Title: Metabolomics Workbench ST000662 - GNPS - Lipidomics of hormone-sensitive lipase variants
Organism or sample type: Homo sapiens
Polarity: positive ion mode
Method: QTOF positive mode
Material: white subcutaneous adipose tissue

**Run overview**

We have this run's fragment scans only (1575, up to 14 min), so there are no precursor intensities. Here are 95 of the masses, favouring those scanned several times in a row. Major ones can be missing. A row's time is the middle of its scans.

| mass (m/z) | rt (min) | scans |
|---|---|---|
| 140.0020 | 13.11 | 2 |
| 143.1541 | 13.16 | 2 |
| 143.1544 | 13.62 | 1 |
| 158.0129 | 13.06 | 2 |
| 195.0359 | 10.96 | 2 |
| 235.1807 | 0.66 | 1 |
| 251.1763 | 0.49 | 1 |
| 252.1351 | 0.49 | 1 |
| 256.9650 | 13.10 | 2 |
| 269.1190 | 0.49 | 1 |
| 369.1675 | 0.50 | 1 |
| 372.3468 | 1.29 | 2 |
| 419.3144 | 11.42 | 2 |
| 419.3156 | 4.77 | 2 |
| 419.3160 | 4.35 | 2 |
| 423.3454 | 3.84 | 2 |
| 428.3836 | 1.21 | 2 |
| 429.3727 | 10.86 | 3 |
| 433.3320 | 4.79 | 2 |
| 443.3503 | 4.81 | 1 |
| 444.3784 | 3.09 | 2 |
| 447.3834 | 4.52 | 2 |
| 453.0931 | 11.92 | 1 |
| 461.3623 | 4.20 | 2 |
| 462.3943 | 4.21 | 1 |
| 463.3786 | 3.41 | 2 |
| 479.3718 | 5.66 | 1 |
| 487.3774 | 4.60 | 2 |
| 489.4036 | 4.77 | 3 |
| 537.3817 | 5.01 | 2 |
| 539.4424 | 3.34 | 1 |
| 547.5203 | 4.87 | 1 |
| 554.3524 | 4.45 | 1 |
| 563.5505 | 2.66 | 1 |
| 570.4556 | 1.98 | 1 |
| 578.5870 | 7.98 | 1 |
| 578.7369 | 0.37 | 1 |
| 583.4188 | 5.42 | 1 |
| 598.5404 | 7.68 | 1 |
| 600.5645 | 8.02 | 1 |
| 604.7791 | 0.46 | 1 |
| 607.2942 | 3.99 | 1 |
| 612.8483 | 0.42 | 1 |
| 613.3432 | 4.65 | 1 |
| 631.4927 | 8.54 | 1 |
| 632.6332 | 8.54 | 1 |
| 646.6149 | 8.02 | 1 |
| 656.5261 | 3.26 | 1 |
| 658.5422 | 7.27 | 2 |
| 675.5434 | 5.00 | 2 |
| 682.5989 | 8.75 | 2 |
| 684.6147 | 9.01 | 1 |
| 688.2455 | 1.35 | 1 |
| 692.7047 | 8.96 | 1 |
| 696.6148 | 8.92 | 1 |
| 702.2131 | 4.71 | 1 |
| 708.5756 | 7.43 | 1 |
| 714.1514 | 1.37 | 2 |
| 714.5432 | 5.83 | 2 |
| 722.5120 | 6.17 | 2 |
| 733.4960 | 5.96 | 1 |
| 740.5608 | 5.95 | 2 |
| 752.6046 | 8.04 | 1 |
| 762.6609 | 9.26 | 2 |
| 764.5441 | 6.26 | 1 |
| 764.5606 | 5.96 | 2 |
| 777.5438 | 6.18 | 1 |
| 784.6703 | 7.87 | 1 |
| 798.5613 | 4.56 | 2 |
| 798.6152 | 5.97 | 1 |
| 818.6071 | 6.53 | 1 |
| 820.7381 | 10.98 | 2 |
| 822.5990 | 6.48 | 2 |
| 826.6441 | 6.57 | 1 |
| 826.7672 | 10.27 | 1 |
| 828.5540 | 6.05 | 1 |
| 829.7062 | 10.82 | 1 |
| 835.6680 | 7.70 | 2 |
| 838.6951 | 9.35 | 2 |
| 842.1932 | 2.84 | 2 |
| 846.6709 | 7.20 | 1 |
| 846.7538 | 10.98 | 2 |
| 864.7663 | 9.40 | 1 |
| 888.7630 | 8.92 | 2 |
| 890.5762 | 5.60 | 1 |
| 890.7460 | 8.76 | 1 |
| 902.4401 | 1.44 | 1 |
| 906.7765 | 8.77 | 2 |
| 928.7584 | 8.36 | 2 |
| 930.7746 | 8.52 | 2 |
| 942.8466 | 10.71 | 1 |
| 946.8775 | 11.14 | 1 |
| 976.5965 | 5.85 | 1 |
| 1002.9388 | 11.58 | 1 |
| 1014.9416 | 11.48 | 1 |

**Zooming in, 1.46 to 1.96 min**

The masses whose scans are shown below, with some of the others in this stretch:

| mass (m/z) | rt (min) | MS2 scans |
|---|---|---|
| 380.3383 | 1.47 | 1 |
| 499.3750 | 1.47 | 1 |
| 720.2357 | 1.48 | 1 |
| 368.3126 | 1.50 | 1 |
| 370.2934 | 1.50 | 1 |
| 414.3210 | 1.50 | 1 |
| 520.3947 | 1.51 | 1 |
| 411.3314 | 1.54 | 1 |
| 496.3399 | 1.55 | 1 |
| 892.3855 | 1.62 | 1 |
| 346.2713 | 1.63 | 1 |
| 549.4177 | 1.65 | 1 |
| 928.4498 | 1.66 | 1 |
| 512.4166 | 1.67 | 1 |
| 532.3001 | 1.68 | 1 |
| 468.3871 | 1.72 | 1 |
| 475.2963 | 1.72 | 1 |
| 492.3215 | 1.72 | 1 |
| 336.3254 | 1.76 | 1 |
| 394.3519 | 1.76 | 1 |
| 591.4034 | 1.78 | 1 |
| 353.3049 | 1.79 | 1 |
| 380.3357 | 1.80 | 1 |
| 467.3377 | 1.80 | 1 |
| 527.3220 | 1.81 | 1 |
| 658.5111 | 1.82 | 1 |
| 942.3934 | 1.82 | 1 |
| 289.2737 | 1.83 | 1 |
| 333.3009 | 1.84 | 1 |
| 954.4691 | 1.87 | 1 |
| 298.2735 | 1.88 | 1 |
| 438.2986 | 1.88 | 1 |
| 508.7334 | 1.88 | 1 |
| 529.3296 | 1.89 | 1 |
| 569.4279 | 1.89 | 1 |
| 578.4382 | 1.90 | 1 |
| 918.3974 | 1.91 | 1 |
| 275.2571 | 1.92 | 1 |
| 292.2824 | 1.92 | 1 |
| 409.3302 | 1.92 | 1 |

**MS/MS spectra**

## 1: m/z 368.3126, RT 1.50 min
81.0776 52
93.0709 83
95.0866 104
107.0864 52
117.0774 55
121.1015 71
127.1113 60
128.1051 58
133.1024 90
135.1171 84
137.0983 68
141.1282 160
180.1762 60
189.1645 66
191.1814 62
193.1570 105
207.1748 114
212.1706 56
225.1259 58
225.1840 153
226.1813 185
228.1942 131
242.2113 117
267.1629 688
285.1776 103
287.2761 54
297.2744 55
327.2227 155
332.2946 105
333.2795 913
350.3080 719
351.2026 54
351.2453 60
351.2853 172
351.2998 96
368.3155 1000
C22H42NO3+; most likely C22H41NO3 as [M+H]+. No structure assigned.
Fragment ions: 93.0709: C7H9+ | 95.0866: C7H11+ | 107.0864: C8H11+ | 121.1015: C9H13+ | 127.1113: C8H15O+ | 133.1024: C10H13+ | 135.1171: C10H15+ | 141.1282: C9H17O+ | 189.1645: C14H21+ | 207.1748: C14H23O+ | 225.1840: C14H25O2+ | 226.1813: C13H24NO2+ | 242.2113: C14H28NO2+ | 332.2946: C22H38NO+ | 333.2795: C22H37O2+ | 350.3080: C22H40NO2+ | 368.3155: C22H42NO3+ (precursor)

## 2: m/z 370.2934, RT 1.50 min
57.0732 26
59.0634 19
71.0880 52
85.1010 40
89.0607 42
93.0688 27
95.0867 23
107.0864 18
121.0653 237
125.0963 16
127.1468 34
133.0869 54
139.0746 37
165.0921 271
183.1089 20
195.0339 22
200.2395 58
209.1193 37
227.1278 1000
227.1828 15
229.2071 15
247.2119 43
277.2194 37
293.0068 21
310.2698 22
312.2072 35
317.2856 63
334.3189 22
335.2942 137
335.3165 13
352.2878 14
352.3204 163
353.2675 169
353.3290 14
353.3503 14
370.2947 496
[M+NH4]+ of C21H36O4; a weak lead is CCCCCCC(C)(C)c1ccc(OCCOCCOCCO)cc1 or something close to it.
Possible structures for C21H36O4 [M+NH4]+ (probability): CCCCCCC(C)(C)c1ccc(OCCOCCOCCO)cc1, p=43% | 2-[2-[2-(4-nonylphenoxy)ethoxy]ethoxy]ethanol, CCCCCCCCCc1ccc(OCCOCCOCCO)cc1, p=3% | not listed, p=54%
Fragment ions: 85.1010: C6H13+ | 121.0653: C8H9O+ | 165.0921: C10H13O2+ | 227.1278: C12H19O4+ | 353.2675: C21H37O4+ | 370.2947: C21H40NO4+ (precursor)

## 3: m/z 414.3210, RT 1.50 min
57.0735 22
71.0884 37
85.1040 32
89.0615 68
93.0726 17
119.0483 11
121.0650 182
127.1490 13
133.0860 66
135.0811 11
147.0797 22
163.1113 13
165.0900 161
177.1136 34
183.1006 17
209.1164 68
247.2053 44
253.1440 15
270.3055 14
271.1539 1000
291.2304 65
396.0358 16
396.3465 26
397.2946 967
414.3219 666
C23H44NO5+; most likely C23H40O5 as [M+NH4]+. No structure assigned.
Fragment ions: 121.0650: C8H9O+ | 209.1164: C12H17O3+ | 271.1539: C14H23O5+ | 397.2946: C23H41O5+ | 414.3219: C23H44NO5+ (precursor)

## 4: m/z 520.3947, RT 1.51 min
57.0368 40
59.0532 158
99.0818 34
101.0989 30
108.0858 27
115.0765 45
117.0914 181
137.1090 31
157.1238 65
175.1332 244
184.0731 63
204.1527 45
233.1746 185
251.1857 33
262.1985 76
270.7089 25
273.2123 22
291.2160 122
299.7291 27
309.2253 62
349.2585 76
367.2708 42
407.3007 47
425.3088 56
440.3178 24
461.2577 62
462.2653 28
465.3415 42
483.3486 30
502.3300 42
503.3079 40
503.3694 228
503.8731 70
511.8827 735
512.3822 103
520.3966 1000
Neutral losses: NH3 to 503.3694. Fragments with one fitting formula: 115.0765 C6H11O2+.

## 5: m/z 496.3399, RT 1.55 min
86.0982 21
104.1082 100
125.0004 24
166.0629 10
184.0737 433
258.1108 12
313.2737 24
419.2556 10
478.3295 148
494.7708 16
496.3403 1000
LPC 16:0, C24H50NO7P, [M+H]+; lysophosphatidylcholine by its class-specific fragments.
Fragment ions: 125.0004: C2H6O4P+ | 184.0737: C5H15NO4P+ | 313.2737: C19H37O3+ | 478.3295: C24H49NO6P+ | 496.3403: C24H51NO7P+ (precursor)

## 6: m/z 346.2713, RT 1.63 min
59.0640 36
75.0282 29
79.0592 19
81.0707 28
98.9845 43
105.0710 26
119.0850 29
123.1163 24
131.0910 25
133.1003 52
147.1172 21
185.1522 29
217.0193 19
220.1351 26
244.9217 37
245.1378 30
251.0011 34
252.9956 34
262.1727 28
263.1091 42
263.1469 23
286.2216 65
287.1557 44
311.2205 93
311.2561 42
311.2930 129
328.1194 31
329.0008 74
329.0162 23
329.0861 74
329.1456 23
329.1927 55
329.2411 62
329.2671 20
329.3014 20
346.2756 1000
Fragments with one fitting formula: 123.1163 C9H15+, 119.0850 C9H11+, 105.0710 C8H9+, 81.0707 C6H9+.

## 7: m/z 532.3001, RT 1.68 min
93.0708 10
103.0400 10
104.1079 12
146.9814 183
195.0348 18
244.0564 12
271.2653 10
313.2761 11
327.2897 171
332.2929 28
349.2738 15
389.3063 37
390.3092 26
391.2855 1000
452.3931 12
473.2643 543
Candidate ion formulas, none certain: C24H48NNaO8P+, score 0.17.

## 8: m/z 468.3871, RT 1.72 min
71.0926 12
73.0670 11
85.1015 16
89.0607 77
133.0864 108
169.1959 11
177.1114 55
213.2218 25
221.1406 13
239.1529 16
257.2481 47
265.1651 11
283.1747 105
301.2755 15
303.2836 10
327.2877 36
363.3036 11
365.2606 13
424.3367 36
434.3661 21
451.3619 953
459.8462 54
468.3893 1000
C24H54NO7+; most likely C24H50O7 as [M+NH4]+. No structure assigned.
Possible structures for C24H50O7 [M+NH4]+ (probability): Hexaethylene glycol monododecyl ether, CCCCCCCCCCCCOCCOCCOCCOCCOCCOCCO, p=45% | CCCCCCCCCCC(C)OCCOCCOCCOCCOCCOCCO (in silico), p=4% | CCCCCCCC(CCCC)OCCOCCOCCOCCOCCOCCO, p=3% | not listed, p=48%
Fragment ions: 257.2481: C16H33O2+ | 283.1747: C12H27O7+ | 451.3619: C24H51O7+ | 468.3893: C24H54NO7+ (precursor)

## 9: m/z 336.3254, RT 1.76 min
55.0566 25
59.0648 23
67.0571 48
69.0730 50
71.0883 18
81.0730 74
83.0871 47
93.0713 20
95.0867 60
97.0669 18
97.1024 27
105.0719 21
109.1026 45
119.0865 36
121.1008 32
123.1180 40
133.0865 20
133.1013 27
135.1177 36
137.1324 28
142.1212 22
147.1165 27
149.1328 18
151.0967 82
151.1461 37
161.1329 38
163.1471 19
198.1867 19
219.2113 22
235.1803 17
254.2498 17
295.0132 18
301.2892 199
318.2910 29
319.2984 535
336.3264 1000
Composition C22H42NO+; not identified further.
Fragment ions: 97.1024: C7H13+ | 119.0865: C9H11+ | 121.1008: C9H13+ | 123.1180: C9H15+ | 133.1013: C10H13+ | 135.1177: C10H15+ | 137.1324: C10H17+ | 147.1165: C11H15+ | 161.1329: C12H17+ | 219.2113: C16H27+ | 301.2892: C22H37+ | 319.2984: C22H39O+ | 336.3264: C22H42NO+ (precursor)

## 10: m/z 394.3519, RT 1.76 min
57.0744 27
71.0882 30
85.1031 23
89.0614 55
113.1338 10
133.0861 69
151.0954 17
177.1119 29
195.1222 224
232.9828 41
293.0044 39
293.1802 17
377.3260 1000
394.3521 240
C21H48NO5+; most likely C21H44O5 as [M+NH4]+. No structure assigned.
Possible structures for C21H44O5 [M+NH4]+ (probability): 2-[2-[2-(2-tridecoxyethoxy)ethoxy]ethoxy]ethanol, CCCCCCCCCCCCCOCCOCCOCCOCCO, p=26% | 2-[2-[2-[2-(11-methyldodecoxy)ethoxy]ethoxy]ethoxy]ethanol, CC(C)CCCCCCCCCCOCCOCCOCCOCCO, p=3% | not listed, p=71%
Fragment ions: 195.1222: C8H19O5+ | 377.3260: C21H45O5+ | 394.3521: C21H48NO5+ (precursor)

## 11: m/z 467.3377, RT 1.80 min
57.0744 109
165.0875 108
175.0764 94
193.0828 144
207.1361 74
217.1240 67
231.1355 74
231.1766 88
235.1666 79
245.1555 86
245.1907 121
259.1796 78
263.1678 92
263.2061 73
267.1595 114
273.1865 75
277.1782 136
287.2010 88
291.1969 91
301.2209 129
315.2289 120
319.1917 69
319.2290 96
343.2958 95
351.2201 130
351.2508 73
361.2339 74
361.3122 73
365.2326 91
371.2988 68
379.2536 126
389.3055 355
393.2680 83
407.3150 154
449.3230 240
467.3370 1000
Composition C27H47O6+; not identified further.

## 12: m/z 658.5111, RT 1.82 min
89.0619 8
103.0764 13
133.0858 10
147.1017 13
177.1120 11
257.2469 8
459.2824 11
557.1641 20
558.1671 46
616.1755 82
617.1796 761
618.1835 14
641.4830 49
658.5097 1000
Best ion formula, uncertain: C33H72NO11+. This spectrum alone may not be enough to confirm it.

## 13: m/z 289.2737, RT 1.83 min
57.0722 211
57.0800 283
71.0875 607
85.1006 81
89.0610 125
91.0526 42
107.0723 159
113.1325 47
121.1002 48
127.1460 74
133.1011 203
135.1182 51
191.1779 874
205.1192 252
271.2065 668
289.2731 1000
Fragments with one fitting formula: 113.1325 C8H17+, 85.1006 C6H13+.

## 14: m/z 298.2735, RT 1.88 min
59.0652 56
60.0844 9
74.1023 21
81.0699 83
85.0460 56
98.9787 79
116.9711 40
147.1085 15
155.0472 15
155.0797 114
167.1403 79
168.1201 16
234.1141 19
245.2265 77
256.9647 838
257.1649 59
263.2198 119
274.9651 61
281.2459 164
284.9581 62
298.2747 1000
Best ion formula, uncertain: C18H36NO2+.

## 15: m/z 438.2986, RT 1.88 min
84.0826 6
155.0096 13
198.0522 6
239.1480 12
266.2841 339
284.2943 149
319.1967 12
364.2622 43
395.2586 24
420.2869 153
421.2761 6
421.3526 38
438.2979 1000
LPE O-16:1, C21H44NO6P, [M+H]+ (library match).
Fragment ions: 155.0096: C3H8O5P+ | 198.0522: C5H13NO5P+ | 266.2841: C18H36N+ | 284.2943: C18H38NO+ | 364.2622: C18H39NO4P+ | 420.2869: C21H43NO5P+ | 438.2979: C21H45NO6P+ (precursor)

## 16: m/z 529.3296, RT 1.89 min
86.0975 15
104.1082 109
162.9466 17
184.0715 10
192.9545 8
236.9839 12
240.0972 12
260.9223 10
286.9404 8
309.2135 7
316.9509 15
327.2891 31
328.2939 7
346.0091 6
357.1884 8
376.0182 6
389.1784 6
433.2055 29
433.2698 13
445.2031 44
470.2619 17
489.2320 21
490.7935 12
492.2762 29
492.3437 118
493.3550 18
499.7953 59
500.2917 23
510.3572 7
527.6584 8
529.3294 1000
Neutral losses: HCl to 493.3550. Fragments with one fitting formula: 104.1082 C5H14NO+, 86.0975 C5H12N+.

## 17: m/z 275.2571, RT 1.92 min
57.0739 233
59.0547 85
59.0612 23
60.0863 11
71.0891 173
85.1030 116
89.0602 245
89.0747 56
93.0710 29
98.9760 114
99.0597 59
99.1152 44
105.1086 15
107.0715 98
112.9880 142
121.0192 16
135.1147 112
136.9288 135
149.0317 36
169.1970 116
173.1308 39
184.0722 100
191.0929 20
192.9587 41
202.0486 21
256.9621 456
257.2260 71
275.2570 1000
Best ion formula, uncertain: C16H35O3+.

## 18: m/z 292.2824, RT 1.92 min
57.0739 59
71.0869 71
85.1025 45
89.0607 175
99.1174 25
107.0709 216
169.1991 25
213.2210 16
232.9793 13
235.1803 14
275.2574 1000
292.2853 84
[M+NH4]+ of C16H34O3; a weak lead is 2-(2-dodecoxyethoxy)ethanol, CCCCCCCCCCCCOCCOCCO or something close to it.
Fragment ions: 107.0709: C4H11O3+ | 275.2574: C16H35O3+ | 292.2853: C16H38NO3+ (precursor)

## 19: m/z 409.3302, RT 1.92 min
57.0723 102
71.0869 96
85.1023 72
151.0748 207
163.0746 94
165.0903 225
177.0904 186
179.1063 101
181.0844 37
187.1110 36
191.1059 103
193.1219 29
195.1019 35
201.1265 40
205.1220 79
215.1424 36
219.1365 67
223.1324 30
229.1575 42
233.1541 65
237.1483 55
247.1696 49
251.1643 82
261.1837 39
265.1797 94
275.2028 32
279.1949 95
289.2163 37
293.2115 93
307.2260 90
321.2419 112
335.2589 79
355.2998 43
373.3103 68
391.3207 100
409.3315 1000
The ion is best explained as C25H45O4+.
Fragment ions: 85.1023: C6H13+ | 151.0748: C9H11O2+ | 163.0746: C10H11O2+ | 165.0903: C10H13O2+ | 177.0904: C11H13O2+ | 179.1063: C11H15O2+ | 187.1110: C13H15O+ | 191.1059: C12H15O2+ | 193.1219: C12H17O2+ | 195.1019: C11H15O3+ | 201.1265: C14H17O+ | 205.1220: C13H17O2+ | 215.1424: C15H19O+ | 223.1324: C13H19O3+ | 237.1483: C14H21O3+ | 251.1643: C15H23O3+ | 265.1797: C16H25O3+ | 279.1949: C17H27O3+ | 293.2115: C18H29O3+ | 307.2260: C19H31O3+ | 321.2419: C20H33O3+ | 335.2589: C21H35O3+ | 355.2998: C25H39O+ | 373.3103: C25H41O2+ | 391.3207: C25H43O3+ | 409.3315: C25H45O4+ (precursor)

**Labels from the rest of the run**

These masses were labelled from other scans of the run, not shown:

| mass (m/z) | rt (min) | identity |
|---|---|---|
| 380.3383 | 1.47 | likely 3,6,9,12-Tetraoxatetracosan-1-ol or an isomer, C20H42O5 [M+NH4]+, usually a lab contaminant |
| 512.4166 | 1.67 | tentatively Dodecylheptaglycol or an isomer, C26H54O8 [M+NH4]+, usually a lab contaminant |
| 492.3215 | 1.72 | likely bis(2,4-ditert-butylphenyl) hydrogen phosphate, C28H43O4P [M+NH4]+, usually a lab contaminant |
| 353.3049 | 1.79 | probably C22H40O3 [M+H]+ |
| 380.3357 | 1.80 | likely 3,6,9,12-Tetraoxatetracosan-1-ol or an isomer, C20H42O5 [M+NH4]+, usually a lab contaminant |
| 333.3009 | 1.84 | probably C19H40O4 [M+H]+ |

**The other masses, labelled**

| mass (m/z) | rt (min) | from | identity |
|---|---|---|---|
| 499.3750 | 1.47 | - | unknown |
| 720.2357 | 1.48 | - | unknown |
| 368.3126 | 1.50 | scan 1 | probably C22H41NO3 [M+H]+ |
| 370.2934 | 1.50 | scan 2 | tentatively CCCCCCC(C)(C)c1ccc(OCCOCCOCCO)cc1 or an isomer, C21H36O4 [M+NH4]+, usually a lab contaminant |
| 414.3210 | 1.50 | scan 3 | probably C23H40O5 [M+NH4]+, in a PEG-type series, so probably a contaminant |
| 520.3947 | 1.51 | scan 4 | unknown |
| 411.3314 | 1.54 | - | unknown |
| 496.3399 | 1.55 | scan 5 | LPC 16:0, C24H50NO7P [M+H]+ |
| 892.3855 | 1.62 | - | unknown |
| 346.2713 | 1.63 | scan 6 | unknown |
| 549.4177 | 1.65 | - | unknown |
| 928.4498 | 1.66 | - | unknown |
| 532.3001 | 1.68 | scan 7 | unknown |
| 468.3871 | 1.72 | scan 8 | probably C24H50O7 [M+NH4]+, in a PEG-type series, so probably a contaminant |
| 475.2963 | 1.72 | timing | probably [M+H]+ of the molecule that gives 492.3215 (C28H43O4P), usually a lab contaminant |
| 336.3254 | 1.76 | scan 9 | C22H42NO+ |
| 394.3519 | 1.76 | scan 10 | probably C21H44O5 [M+NH4]+ |
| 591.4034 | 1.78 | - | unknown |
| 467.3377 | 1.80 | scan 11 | probably C27H47O6+ |
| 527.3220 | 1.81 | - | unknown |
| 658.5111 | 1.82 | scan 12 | tentatively C33H72NO11+ |
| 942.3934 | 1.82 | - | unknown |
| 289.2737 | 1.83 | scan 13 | unknown |
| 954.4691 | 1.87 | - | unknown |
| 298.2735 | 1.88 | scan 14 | tentatively C18H36NO2+ |
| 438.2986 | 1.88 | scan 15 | putatively LPE O-16:1, C21H44NO6P [M+H]+ |
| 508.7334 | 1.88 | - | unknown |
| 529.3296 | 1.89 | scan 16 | unknown |
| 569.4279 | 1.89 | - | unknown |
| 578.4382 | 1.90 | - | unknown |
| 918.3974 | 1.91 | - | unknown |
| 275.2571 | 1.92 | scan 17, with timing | probably [M+H]+ of the molecule that gives 292.2824 (tentatively 2-(2-dodecoxyethoxy)ethanol or an isomer), usually a lab contaminant |
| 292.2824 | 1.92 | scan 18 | tentatively 2-(2-dodecoxyethoxy)ethanol or an isomer, C16H34O3 [M+NH4]+, usually a lab contaminant |
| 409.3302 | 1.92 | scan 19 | C25H45O4+ |

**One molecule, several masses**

- At 1.72 min, 2 masses probably come from one molecule, likely bis(2,4-ditert-butylphenyl) hydrogen phosphate (C28H43O4P), usually a lab contaminant: 492.3215 [M+NH4]+ and 475.2963 [M+H]+.
- At 1.92 min, 2 masses probably come from one molecule, tentatively 2-(2-dodecoxyethoxy)ethanol or an isomer (C16H34O3), usually a lab contaminant: 292.2824 [M+NH4]+ and 275.2571 [M+H]+.